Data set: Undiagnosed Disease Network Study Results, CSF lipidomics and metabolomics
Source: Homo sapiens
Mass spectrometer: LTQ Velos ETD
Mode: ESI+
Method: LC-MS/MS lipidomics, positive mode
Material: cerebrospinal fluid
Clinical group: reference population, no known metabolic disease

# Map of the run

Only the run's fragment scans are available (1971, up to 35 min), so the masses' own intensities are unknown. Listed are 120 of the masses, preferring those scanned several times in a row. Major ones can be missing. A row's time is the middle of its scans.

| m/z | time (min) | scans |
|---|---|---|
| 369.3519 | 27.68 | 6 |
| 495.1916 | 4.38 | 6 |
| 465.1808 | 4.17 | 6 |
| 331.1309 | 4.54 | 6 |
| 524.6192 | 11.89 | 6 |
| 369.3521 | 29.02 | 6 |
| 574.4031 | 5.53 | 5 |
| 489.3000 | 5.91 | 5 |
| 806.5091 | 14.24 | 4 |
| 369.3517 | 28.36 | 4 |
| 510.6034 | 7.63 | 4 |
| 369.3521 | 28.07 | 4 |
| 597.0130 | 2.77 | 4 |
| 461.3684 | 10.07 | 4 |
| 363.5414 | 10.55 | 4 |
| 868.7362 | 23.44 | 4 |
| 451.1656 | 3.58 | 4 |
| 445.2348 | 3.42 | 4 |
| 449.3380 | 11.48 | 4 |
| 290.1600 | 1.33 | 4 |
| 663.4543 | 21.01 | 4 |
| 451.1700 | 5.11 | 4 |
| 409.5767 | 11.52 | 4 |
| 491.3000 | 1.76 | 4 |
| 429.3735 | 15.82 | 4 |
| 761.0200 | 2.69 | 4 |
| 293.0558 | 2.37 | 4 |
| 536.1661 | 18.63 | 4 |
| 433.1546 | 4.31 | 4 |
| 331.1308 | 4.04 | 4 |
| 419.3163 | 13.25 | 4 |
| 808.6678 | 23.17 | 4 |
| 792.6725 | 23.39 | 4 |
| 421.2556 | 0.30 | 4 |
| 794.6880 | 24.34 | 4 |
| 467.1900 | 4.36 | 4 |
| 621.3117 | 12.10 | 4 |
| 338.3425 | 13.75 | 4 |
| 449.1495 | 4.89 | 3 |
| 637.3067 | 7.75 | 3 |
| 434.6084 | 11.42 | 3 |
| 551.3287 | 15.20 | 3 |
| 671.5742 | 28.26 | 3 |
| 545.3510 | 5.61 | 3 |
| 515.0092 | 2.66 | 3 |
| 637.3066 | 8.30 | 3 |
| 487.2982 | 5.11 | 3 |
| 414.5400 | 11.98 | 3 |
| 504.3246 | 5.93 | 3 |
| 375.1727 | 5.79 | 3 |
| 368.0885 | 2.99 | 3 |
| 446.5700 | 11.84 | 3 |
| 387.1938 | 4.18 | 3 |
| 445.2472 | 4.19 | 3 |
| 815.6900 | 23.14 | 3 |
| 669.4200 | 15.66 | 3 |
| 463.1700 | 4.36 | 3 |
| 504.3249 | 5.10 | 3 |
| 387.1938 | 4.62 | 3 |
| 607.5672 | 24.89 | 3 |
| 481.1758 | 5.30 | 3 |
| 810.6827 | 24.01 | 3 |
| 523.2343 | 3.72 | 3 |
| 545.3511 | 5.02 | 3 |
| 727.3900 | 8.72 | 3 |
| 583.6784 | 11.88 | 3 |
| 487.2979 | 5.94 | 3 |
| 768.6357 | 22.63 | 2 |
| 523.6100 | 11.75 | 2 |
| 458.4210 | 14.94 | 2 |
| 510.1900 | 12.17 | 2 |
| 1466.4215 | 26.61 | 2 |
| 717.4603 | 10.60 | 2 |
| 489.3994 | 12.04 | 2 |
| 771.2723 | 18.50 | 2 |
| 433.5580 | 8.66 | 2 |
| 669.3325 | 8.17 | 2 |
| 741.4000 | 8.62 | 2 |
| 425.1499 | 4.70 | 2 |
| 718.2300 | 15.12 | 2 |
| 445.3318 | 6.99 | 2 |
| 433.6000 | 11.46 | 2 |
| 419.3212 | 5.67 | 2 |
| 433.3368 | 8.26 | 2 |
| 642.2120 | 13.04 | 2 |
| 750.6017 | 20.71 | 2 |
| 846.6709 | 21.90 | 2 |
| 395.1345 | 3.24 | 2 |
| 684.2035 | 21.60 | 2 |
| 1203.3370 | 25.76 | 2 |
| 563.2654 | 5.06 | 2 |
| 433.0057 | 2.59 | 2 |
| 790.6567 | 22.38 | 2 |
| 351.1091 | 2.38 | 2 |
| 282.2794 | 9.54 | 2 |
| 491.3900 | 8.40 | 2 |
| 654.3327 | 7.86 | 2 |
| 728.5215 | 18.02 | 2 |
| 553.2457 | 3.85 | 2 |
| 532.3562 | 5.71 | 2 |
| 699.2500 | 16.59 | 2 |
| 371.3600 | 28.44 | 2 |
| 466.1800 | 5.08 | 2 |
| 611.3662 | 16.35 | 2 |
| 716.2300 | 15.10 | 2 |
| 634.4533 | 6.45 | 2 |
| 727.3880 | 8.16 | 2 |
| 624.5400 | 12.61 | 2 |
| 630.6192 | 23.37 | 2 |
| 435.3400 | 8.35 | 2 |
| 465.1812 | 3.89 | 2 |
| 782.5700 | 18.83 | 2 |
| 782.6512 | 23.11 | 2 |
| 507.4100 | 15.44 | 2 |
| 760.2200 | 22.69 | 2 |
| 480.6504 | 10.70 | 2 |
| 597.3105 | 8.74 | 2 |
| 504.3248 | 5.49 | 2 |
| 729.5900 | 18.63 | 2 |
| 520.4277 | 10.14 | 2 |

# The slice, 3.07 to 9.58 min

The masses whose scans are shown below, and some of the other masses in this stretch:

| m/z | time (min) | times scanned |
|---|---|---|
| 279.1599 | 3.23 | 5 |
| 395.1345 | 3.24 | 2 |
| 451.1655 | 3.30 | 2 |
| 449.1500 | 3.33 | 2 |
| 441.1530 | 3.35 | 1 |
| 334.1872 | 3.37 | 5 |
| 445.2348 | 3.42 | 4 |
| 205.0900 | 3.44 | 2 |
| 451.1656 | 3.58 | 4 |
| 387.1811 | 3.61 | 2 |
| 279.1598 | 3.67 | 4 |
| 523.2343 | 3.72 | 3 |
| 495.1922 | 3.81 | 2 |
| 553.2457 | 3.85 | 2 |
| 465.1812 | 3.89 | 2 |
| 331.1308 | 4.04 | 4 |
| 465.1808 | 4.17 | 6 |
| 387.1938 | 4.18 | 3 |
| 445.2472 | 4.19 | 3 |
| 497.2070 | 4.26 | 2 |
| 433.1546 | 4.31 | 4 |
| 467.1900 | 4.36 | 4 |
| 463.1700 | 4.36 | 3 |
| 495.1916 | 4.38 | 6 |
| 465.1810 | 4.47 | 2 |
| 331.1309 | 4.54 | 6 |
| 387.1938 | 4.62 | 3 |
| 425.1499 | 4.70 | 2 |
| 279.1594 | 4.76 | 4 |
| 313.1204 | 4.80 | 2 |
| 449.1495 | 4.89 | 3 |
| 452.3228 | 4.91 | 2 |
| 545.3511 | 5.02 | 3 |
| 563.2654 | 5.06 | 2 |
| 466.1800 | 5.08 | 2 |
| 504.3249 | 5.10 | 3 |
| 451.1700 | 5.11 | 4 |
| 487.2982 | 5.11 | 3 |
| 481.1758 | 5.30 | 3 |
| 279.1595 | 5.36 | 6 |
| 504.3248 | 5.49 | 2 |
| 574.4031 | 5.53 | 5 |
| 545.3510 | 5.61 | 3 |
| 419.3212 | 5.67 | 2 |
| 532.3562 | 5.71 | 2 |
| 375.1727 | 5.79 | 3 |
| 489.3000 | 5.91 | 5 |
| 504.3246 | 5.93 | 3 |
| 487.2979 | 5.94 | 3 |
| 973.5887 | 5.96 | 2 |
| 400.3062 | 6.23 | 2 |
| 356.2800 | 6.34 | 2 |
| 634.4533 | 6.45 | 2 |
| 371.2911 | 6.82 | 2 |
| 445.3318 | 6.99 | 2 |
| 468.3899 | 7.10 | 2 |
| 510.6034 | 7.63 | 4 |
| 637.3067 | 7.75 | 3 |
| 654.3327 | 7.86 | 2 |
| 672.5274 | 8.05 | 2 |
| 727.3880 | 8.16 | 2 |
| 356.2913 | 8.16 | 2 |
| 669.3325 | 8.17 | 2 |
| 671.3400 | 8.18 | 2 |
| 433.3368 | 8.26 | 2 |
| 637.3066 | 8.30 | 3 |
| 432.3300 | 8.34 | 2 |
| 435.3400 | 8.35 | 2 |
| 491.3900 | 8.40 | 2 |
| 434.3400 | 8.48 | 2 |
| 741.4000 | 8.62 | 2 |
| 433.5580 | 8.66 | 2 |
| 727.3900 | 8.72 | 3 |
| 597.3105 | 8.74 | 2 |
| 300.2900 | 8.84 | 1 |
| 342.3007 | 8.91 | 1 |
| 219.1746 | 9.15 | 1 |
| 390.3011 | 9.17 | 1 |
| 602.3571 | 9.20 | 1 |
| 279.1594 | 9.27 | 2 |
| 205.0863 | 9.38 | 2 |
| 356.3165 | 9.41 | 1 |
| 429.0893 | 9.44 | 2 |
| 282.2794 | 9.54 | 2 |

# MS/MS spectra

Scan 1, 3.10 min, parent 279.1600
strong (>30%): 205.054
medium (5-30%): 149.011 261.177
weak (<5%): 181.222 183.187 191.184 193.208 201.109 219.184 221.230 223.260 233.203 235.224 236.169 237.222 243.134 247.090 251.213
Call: Ion formula probably C16H23O4+. A better scan would help confirm this. Much of the strong signal is not assigned to this ion.

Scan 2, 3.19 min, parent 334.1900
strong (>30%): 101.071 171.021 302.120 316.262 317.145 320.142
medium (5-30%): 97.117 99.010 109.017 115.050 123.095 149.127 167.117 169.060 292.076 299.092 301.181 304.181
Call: Precursor loses CH2O to 304.181. Small ions: 115.050 C4H7N2O2+.

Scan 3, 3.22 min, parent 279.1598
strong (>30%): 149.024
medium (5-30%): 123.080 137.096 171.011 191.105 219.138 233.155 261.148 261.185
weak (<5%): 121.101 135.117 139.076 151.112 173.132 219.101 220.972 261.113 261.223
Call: C16H23O4+; most likely C16H22O4 as [M+H]+. No structure assigned. (p = 1.00).
Peak assignments:
121.101 = C9H13+
123.080 = C8H11O+
137.096 = C9H13O+
139.076 = C8H11O2+
149.024 = C8H5O3+
219.138 = C14H19O2+ (C2H4O2 lost)
233.155 = C15H21O2+ (CH2O2 lost)
261.148 = C16H21O3+ (H2O lost)
Structure candidates for C16H22O4 [M+H]+, most likely first:
Dibutyl phthalate, CCCCOC(=O)c1ccccc1C(=O)OCCCC: 0.16
MEHP, CCCCC(CC)COC(=O)c1ccccc1C(=O)O: 0.12
Octyl hydrogen phthalate, CCCCCCCCOC(=O)c1ccccc1C(=O)O: 0.11
Diisobutyl phthalate, CC(C)COC(=O)c1ccccc1C(=O)OCC(C)C: 0.09
none of these: 0.52

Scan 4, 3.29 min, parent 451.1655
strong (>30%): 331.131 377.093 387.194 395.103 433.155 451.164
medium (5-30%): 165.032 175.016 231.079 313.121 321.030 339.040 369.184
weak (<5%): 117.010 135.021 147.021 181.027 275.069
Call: Tentative formulas, best first: C19H33O8P2+ 0.77; C24H29NaO5P+ 0.10. If right, neutral C19H32O8P2, [M+H]+. Assuming C19H33O8P2+: peaks explained: 433.155 C19H31O7P2+, 395.103 C15H25O8P2+, 377.093 C15H23O7P2+, 369.184 C19H30O5P+, 339.040 C11H17O8P2+, 321.030 C11H15O7P2+, 313.121 C15H22O5P+, 231.079 C10H16O4P+, 175.016 C6H8O4P+, 165.032 C5H10O4P+. Precursor loses H2O to 433.155, C4H8 to 395.103.

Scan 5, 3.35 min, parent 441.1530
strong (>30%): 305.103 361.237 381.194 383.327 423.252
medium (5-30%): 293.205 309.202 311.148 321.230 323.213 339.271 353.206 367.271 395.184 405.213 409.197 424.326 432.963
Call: Ion formula probably C22H26NaO8+.

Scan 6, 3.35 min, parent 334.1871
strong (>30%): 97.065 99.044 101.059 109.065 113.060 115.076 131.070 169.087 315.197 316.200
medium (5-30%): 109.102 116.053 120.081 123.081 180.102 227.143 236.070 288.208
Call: The ion is C15H28NO7+. A better scan would help confirm this. (p = 0.93).
Peak assignments:
97.065 = C6H9O+
99.044 = C5H7O2+
101.059 = C5H9O2+
109.065 = C7H9O+
109.102 = C8H13+
113.060 = C6H9O2+
115.076 = C6H11O2+
123.081 = C8H11O+
131.070 = C6H11O3+
169.087 = C9H13O3+
180.102 = C10H14NO2+

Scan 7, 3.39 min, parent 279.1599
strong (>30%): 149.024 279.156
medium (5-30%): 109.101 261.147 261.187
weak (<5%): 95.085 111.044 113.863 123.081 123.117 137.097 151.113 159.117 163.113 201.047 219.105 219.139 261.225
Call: C16H23O4+; most likely C16H22O4 as [M+H]+. No structure assigned. (p = 0.94).
Peak assignments:
95.085 = C7H11+
109.101 = C8H13+
149.024 = C8H5O3+

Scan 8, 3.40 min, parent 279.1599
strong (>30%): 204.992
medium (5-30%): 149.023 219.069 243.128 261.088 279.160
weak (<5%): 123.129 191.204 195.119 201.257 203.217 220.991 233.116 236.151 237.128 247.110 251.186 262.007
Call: The ion is C16H23O4+. A better scan would help confirm this. Much of the strong signal is not assigned to this ion.

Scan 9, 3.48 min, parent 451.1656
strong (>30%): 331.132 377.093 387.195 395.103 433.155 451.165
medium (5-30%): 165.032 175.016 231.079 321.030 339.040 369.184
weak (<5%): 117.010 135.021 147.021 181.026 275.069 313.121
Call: Tentative formulas, best first: C19H33O8P2+ 0.74; C24H29NaO5P+ 0.10. If right, neutral C19H32O8P2, [M+H]+. Assuming C19H33O8P2+: fragment formulas: 433.155 C19H31O7P2+, 395.103 C15H25O8P2+, 377.093 C15H23O7P2+, 369.184 C19H30O5P+, 339.040 C11H17O8P2+, 321.030 C11H15O7P2+, 313.121 C15H22O5P+, 231.079 C10H16O4P+, 175.016 C6H8O4P+, 165.032 C5H10O4P+. Precursor loses H2O to 433.155, C4H8 to 395.103.

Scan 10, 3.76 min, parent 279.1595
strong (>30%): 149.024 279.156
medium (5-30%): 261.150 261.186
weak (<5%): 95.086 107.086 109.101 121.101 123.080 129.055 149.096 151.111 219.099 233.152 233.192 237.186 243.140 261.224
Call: C16H23O4+; most likely C16H22O4 as [M+H]+. No structure assigned. (p = 0.94).
Peak assignments:
123.080 = C8H11O+
149.024 = C8H5O3+
261.150 = C16H21O3+ (H2O lost)
Structure candidates for C16H22O4 [M+H]+, most likely first:
Dibutyl phthalate, CCCCOC(=O)c1ccccc1C(=O)OCCCC: 0.10
Diisobutyl phthalate, CC(C)COC(=O)c1ccccc1C(=O)OCC(C)C: 0.04
Octyl hydrogen phthalate, CCCCCCCCOC(=O)c1ccccc1C(=O)O: 0.04
none of these: 0.82

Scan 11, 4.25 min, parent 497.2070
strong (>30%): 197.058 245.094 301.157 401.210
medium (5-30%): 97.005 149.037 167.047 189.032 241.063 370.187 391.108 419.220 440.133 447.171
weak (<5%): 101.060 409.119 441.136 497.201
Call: Ion formula probably C21H39O9P2+. (p = 0.51).
Peak assignments:
97.005 = CH6O3P+
149.037 = C5H10O3P+
167.047 = C5H12O4P+
189.032 = C7H10O4P+
197.058 = C6H14O5P+
241.063 = C11H14O4P+
245.094 = C11H18O4P+
301.157 = C15H26O4P+
401.210 = C20H34O6P+ (CH5O3P lost)
409.119 = C16H27O8P2+ (C5H12O lost)
447.171 = C20H33O7P2+

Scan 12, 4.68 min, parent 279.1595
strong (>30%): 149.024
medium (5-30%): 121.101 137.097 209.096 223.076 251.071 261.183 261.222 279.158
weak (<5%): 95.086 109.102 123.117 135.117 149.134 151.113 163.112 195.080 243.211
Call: C16H23O4+; most likely C16H22O4 as [M+H]+. No structure assigned. (p = 0.91).
Peak assignments:
109.102 = C8H13+
121.101 = C9H13+
123.117 = C9H15+
137.097 = C9H13O+
149.024 = C8H5O3+
149.134 = C11H17+
209.096 = C15H13O+
279.158 = precursor
Structure candidates for C16H22O4 [M+H]+, most likely first:
Dibutyl phthalate, CCCCOC(=O)c1ccccc1C(=O)OCCCC: 0.12
Octyl hydrogen phthalate, CCCCCCCCOC(=O)c1ccccc1C(=O)O: 0.03
Diisobutyl phthalate, CC(C)COC(=O)c1ccccc1C(=O)OCC(C)C: 0.03
none of these: 0.82

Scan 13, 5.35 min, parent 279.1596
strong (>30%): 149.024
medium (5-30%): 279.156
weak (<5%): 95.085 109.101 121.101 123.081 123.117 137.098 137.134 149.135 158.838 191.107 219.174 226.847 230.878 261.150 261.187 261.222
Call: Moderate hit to Dibutyl phthalate, O(CCCC)C(=O)c1ccccc1C(=O)OCCCC; C16H22O4 as [M+H]+. The formula is firmer than the structure.
Peak assignments:
95.085 = C7H11+
109.101 = C8H13+
121.101 = C9H13+
123.081 = C8H11O+
123.117 = C9H15+
137.134 = C10H17+
149.024 = C8H5O3+

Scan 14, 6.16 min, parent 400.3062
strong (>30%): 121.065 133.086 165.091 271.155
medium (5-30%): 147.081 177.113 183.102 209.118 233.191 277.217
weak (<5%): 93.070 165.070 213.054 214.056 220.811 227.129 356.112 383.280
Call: The ion is C22H42NO5+. (p = 1.00).
Peak assignments:
121.065 = C8H9O+
147.081 = C10H11O+
165.091 = C10H13O2+
183.102 = C10H15O3+
209.118 = C12H17O3+
227.129 = C12H19O4+
271.155 = C14H23O5+

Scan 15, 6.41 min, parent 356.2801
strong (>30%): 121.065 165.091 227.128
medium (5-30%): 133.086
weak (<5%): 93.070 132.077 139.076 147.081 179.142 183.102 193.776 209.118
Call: The ion is C20H38NO4+. (p = 1.00).
Peak assignments:
121.065 = C8H9O+
139.076 = C8H11O2+
165.091 = C10H13O2+
227.128 = C12H19O4+

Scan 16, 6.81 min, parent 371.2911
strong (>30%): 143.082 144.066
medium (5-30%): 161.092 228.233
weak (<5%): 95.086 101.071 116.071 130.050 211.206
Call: The ion is C20H39N2O4+. (p = 1.00). Likely class: Carboxylic acids and derivatives.
Peak assignments:
143.082 = C6H11N2O2+
144.066 = C6H10NO3+
161.092 = C6H13N2O3+
228.233 = C14H30NO+

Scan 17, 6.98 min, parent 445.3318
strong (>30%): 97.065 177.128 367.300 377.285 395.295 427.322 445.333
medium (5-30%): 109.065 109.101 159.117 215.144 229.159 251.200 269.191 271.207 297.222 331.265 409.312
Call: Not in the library, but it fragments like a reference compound (CC(CCCC(C)C1CCC2C3C(O)CC4=CC(=O)CCC4(C)C3CCC12C)C(=O)O) offset by +14.0157 = +CH2. 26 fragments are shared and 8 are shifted. Likely C28H44O4, observed as [M+H]+. Most simply one more CH2 (methylated form or homolog), position undetermined. The scaffold is a hypothesis.
Peak assignments:
97.065 = C6H9O+
109.101 = C8H13+
159.117 = C12H15+
177.128 = C12H17O+
215.144 = C15H19O+
229.159 = C16H21O+
251.200 = C16H27O2+
269.191 = C19H25O+
271.207 = C19H27O+
297.222 = C21H29O+
331.265 = C22H35O2+
367.300 = C26H39O+ (C2H6O3 lost)
377.285 = C27H37O+
395.295 = C27H39O2+
409.312 = C28H41O2+ (2 H2O lost)
427.322 = C28H43O3+ (H2O lost)
445.333 = precursor

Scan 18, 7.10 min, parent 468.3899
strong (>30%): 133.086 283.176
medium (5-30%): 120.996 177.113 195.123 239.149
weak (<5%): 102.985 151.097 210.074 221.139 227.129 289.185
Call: C24H54NO7+; most likely C24H50O7 as [M+NH4]+. No structure assigned. (p = 0.96). Likely class: Organooxygen compounds.
Peak assignments:
195.123 = C8H19O5+
239.149 = C10H23O6+
283.176 = C12H27O7+

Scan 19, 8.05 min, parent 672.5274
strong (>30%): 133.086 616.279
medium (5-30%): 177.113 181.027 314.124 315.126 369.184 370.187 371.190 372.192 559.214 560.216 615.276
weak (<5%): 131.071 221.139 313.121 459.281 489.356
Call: [M+NH4]+ of C34H70O11; a weak lead is CCCCCCCCCCCCCCOCCOCCOCCOCCOCCOCCOCCOCCOCCOCCO or something close to it. Much of the strong signal is not assigned to this ion.

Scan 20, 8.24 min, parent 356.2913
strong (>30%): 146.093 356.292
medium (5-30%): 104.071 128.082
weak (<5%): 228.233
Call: C19H38N3O3+; most likely C19H37N3O3 as [M+H]+. No structure assigned. (p = 0.98).
Peak assignments:
104.071 = C4H10NO2+
128.082 = C5H10N3O+
146.093 = C5H12N3O2+
356.292 = precursor
Structure candidates for C19H37N3O3 [M+H]+, most likely first:
CCCCCCCCCCCCCC(=O)NC(=N)N(C)CC(=O)OC (in silico): 0.15
none of these: 0.85

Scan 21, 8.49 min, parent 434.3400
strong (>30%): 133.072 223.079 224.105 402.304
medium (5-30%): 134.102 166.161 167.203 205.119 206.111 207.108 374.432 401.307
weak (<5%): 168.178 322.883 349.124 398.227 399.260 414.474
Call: Ion formula probably C23H49NO4P+.

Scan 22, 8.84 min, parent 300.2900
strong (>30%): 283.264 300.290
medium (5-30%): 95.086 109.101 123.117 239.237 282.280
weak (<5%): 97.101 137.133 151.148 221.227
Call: [M+H]+ of C18H37NO2; probably Palmitoylethanolamide, CCCCCCCCCCCCCCCC(=O)NCCO or a near isomer. (p = 0.74).
Peak assignments:
95.086 = C7H11+
109.101 = C8H13+
123.117 = C9H15+
239.237 = C16H31O+ (C2H7NO lost)
282.280 = C18H36NO+ (H2O lost)
283.264 = C18H35O2+ (NH3 lost)
300.290 = precursor

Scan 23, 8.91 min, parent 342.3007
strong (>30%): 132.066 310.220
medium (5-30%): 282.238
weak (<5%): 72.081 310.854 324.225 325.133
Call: Ion formula probably C20H40NO3+. A better scan would help confirm this. Much of the strong signal is not assigned to this ion.

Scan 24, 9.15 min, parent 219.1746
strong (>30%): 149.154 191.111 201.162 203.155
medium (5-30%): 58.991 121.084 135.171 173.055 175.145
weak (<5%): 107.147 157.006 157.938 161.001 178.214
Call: Ion formula probably C15H23O+. A better scan would help confirm this.

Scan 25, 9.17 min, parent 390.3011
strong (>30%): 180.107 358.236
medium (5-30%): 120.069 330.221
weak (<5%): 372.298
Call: Ion formula probably C24H40NO3+. A better scan would help confirm this. Much of the strong signal is not assigned to this ion.

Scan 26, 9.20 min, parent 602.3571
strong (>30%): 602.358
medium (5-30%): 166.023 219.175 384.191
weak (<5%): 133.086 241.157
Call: [M+Na]+ of C34H49N3O5, probably Cn1c(=O)n(Cc2cc(C(C)(C)C)c(O)c(C(C)(C)C)c2)c(=O)n(Cc2cc(C(C)(C)C)c(O)c(C(C)(C)C)c2)c1=O. (p = 0.77).
Peak assignments:
166.023 = C4H5N3NaO3+
219.175 = C15H23O+ from *Cc1cc(C(C)(C)C)c(O)c(C(C)(C)C)c1
241.157 = C15H22NaO+
384.191 = C19H27N3NaO4+
602.358 = precursor
Structure candidates for C34H49N3O5 [M+Na]+, most likely first:
Cn1c(=O)n(Cc2cc(C(C)(C)C)c(O)c(C(C)(C)C)c2)c(=O)n(Cc2cc(C(C)(C)C)c(O)c(C(C)(C)C)c2)c1=O: 0.77
none of these: 0.23

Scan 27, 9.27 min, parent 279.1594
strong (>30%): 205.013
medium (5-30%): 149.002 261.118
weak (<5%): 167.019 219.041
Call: Ion formula probably C16H23O4+. Much of the strong signal is not assigned to this ion.

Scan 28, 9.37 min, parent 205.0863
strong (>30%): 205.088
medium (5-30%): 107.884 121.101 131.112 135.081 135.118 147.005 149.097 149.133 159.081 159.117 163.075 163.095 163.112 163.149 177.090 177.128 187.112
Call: Ion formula probably C12H13O3+. A better scan would help confirm this.

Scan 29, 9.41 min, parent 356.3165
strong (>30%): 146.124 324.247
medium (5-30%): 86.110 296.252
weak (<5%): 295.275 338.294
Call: Ion formula probably C21H42NO3+. Much of the strong signal is not assigned to this ion.

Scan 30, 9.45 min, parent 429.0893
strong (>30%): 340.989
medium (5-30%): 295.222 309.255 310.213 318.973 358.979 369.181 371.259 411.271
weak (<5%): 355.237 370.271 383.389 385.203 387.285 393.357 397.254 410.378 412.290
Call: Likely siloxane background ion. A better scan would help confirm this. (p = 0.93)

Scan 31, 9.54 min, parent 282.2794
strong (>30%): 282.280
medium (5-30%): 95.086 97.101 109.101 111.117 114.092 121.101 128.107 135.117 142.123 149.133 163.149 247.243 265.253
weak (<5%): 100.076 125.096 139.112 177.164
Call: Tentatively the lipid FA 18:1 amide (C18H35NO, [M+H]+). (p = 0.53).
Peak assignments:
95.086 = C7H11+
97.101 = C7H13+
100.076 = C5H10NO+
109.101 = C8H13+
111.117 = C8H15+
114.092 = C6H12NO+
121.101 = C9H13+
125.096 = C8H13O+
128.107 = C7H14NO+
135.117 = C10H15+
139.112 = C9H15O+
142.123 = C8H16NO+
149.133 = C11H17+
247.243 = C18H31+ (H2O + NH3 lost)
265.253 = C18H33O+ (NH3 lost)
282.280 = precursor

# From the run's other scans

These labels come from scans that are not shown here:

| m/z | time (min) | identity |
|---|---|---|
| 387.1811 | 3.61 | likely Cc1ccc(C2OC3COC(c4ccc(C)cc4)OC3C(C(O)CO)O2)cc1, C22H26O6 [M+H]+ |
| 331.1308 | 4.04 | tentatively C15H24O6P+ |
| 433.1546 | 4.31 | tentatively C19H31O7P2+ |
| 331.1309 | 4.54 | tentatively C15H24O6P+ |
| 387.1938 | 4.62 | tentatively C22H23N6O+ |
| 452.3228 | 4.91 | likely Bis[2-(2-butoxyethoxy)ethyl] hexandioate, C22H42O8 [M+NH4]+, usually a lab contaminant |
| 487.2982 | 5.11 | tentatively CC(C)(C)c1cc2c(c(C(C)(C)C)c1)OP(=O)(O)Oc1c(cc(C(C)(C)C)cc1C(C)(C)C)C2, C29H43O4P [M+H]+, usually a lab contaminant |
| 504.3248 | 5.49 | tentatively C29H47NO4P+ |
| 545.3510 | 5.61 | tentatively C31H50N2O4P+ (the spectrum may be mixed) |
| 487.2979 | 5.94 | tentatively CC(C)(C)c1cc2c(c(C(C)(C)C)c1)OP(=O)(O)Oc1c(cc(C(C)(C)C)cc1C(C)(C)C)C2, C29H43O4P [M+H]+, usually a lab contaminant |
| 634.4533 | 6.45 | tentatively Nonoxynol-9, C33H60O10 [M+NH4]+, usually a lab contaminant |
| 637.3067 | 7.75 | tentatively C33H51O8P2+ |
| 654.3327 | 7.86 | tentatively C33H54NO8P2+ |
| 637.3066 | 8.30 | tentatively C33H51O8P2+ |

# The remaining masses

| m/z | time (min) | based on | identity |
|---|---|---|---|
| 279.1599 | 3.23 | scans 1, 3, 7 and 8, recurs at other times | probably C16H22O4 [M+H]+ (perhaps background, or a peak's tail) |
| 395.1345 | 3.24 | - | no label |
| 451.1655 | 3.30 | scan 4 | no label |
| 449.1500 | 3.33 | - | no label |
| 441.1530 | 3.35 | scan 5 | tentatively C22H26NaO8+ |
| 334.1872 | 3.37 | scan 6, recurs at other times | probably C15H28NO7+ (perhaps background, or a peak's tail) |
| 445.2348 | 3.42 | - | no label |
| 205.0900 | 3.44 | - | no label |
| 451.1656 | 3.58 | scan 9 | no label |
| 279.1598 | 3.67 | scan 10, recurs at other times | probably C16H22O4 [M+H]+ (perhaps background, or a peak's tail) |
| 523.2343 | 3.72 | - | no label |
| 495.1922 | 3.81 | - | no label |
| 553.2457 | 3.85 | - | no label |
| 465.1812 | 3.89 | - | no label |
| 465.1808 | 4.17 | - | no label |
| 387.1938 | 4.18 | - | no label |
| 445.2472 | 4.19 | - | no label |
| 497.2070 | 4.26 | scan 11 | tentatively C21H39O9P2+ |
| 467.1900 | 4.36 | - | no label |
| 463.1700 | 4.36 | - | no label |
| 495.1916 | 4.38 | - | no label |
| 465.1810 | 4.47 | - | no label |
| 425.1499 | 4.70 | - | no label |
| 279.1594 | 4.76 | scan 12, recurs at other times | probably C16H22O4 [M+H]+ (perhaps background, or a peak's tail) |
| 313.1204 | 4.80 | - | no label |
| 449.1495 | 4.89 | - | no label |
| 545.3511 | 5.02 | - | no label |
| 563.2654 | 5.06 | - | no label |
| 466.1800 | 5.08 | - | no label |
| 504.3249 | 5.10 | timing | probably [M+NH4]+ of the molecule that gives 487.2982 (C29H43O4P), usually a lab contaminant |
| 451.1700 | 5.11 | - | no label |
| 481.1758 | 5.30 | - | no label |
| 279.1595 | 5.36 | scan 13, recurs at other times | tentatively Dibutyl phthalate or an isomer, C16H22O4 [M+H]+, usually a lab contaminant (perhaps background, or a peak's tail) |
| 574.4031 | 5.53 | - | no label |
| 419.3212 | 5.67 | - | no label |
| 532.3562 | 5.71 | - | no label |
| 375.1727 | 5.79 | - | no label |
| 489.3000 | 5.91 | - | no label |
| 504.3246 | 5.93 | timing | probably [M+NH4]+ of the molecule that gives 487.2979 (C29H43O4P), usually a lab contaminant |
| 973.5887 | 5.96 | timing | probably [2M+H]+ of the molecule that gives 487.2979 (C29H43O4P), usually a lab contaminant |
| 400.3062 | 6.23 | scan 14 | C22H42NO5+ |
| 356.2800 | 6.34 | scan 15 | C20H38NO4+ |
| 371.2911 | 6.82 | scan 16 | C20H39N2O4+ |
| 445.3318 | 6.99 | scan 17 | probably C28H44O4 [M+H]+ |
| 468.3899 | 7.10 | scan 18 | probably C24H50O7 [M+NH4]+ |
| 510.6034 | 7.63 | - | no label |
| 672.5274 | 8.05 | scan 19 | tentatively CCCCCCCCCCCCCCOCCOCCOCCOCCOCCOCCOCCOCCOCCOCCO or an isomer, C34H70O11 [M+NH4]+ (the spectrum may be mixed), usually a lab contaminant |
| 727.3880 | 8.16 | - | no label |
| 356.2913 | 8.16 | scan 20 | probably C19H37N3O3 [M+H]+ |
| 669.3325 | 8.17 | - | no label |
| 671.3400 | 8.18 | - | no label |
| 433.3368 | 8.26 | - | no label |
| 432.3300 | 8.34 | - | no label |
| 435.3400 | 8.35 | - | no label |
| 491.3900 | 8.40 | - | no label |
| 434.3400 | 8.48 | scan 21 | tentatively C23H49NO4P+ |
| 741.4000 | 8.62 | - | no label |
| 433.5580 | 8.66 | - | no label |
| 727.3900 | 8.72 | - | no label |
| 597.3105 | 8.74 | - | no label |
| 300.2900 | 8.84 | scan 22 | likely Palmitoylethanolamide or an isomer, C18H37NO2 [M+H]+ |
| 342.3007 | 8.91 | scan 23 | tentatively C20H40NO3+ (the spectrum may be mixed) |
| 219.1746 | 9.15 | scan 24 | tentatively C15H23O+ |
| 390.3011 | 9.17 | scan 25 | tentatively C24H40NO3+ (the spectrum may be mixed) |
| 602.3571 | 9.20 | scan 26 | likely Cn1c(=O)n(Cc2cc(C(C)(C)C)c(O)c(C(C)(C)C)c2)c(=O)n(Cc2cc(C(C)(C)C)c(O)c(C(C)(C)C)c2)c1=O, C34H49N3O5 [M+Na]+, usually a lab contaminant |
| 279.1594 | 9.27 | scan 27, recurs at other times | tentatively C16H23O4+ (the spectrum may be mixed) (perhaps background, or a peak's tail) |
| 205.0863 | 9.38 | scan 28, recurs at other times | tentatively C12H13O3+ (perhaps background, or a peak's tail) |
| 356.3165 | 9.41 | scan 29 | tentatively C21H42NO3+ (the spectrum may be mixed) |
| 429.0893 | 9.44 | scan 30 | probably a siloxane background ion |
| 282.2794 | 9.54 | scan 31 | tentatively FA 18:1 amide, C18H35NO [M+H]+, usually a lab contaminant |

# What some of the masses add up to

- At 5.11 min, 2 masses probably come from one molecule, tentatively CC(C)(C)c1cc2c(c(C(C)(C)C)c1)OP(=O)(O)Oc1c(cc(C(C)(C)C)cc1C(C)(C)C)C2 (C29H43O4P), usually a lab contaminant: 487.2982 [M+H]+ and 504.3249 [M+NH4]+.
- At 5.94 min, 3 masses probably come from one molecule, tentatively CC(C)(C)c1cc2c(c(C(C)(C)C)c1)OP(=O)(O)Oc1c(cc(C(C)(C)C)cc1C(C)(C)C)C2 (C29H43O4P), usually a lab contaminant: 487.2979 [M+H]+, 504.3246 [M+NH4]+ and 973.5887 [2M+H]+.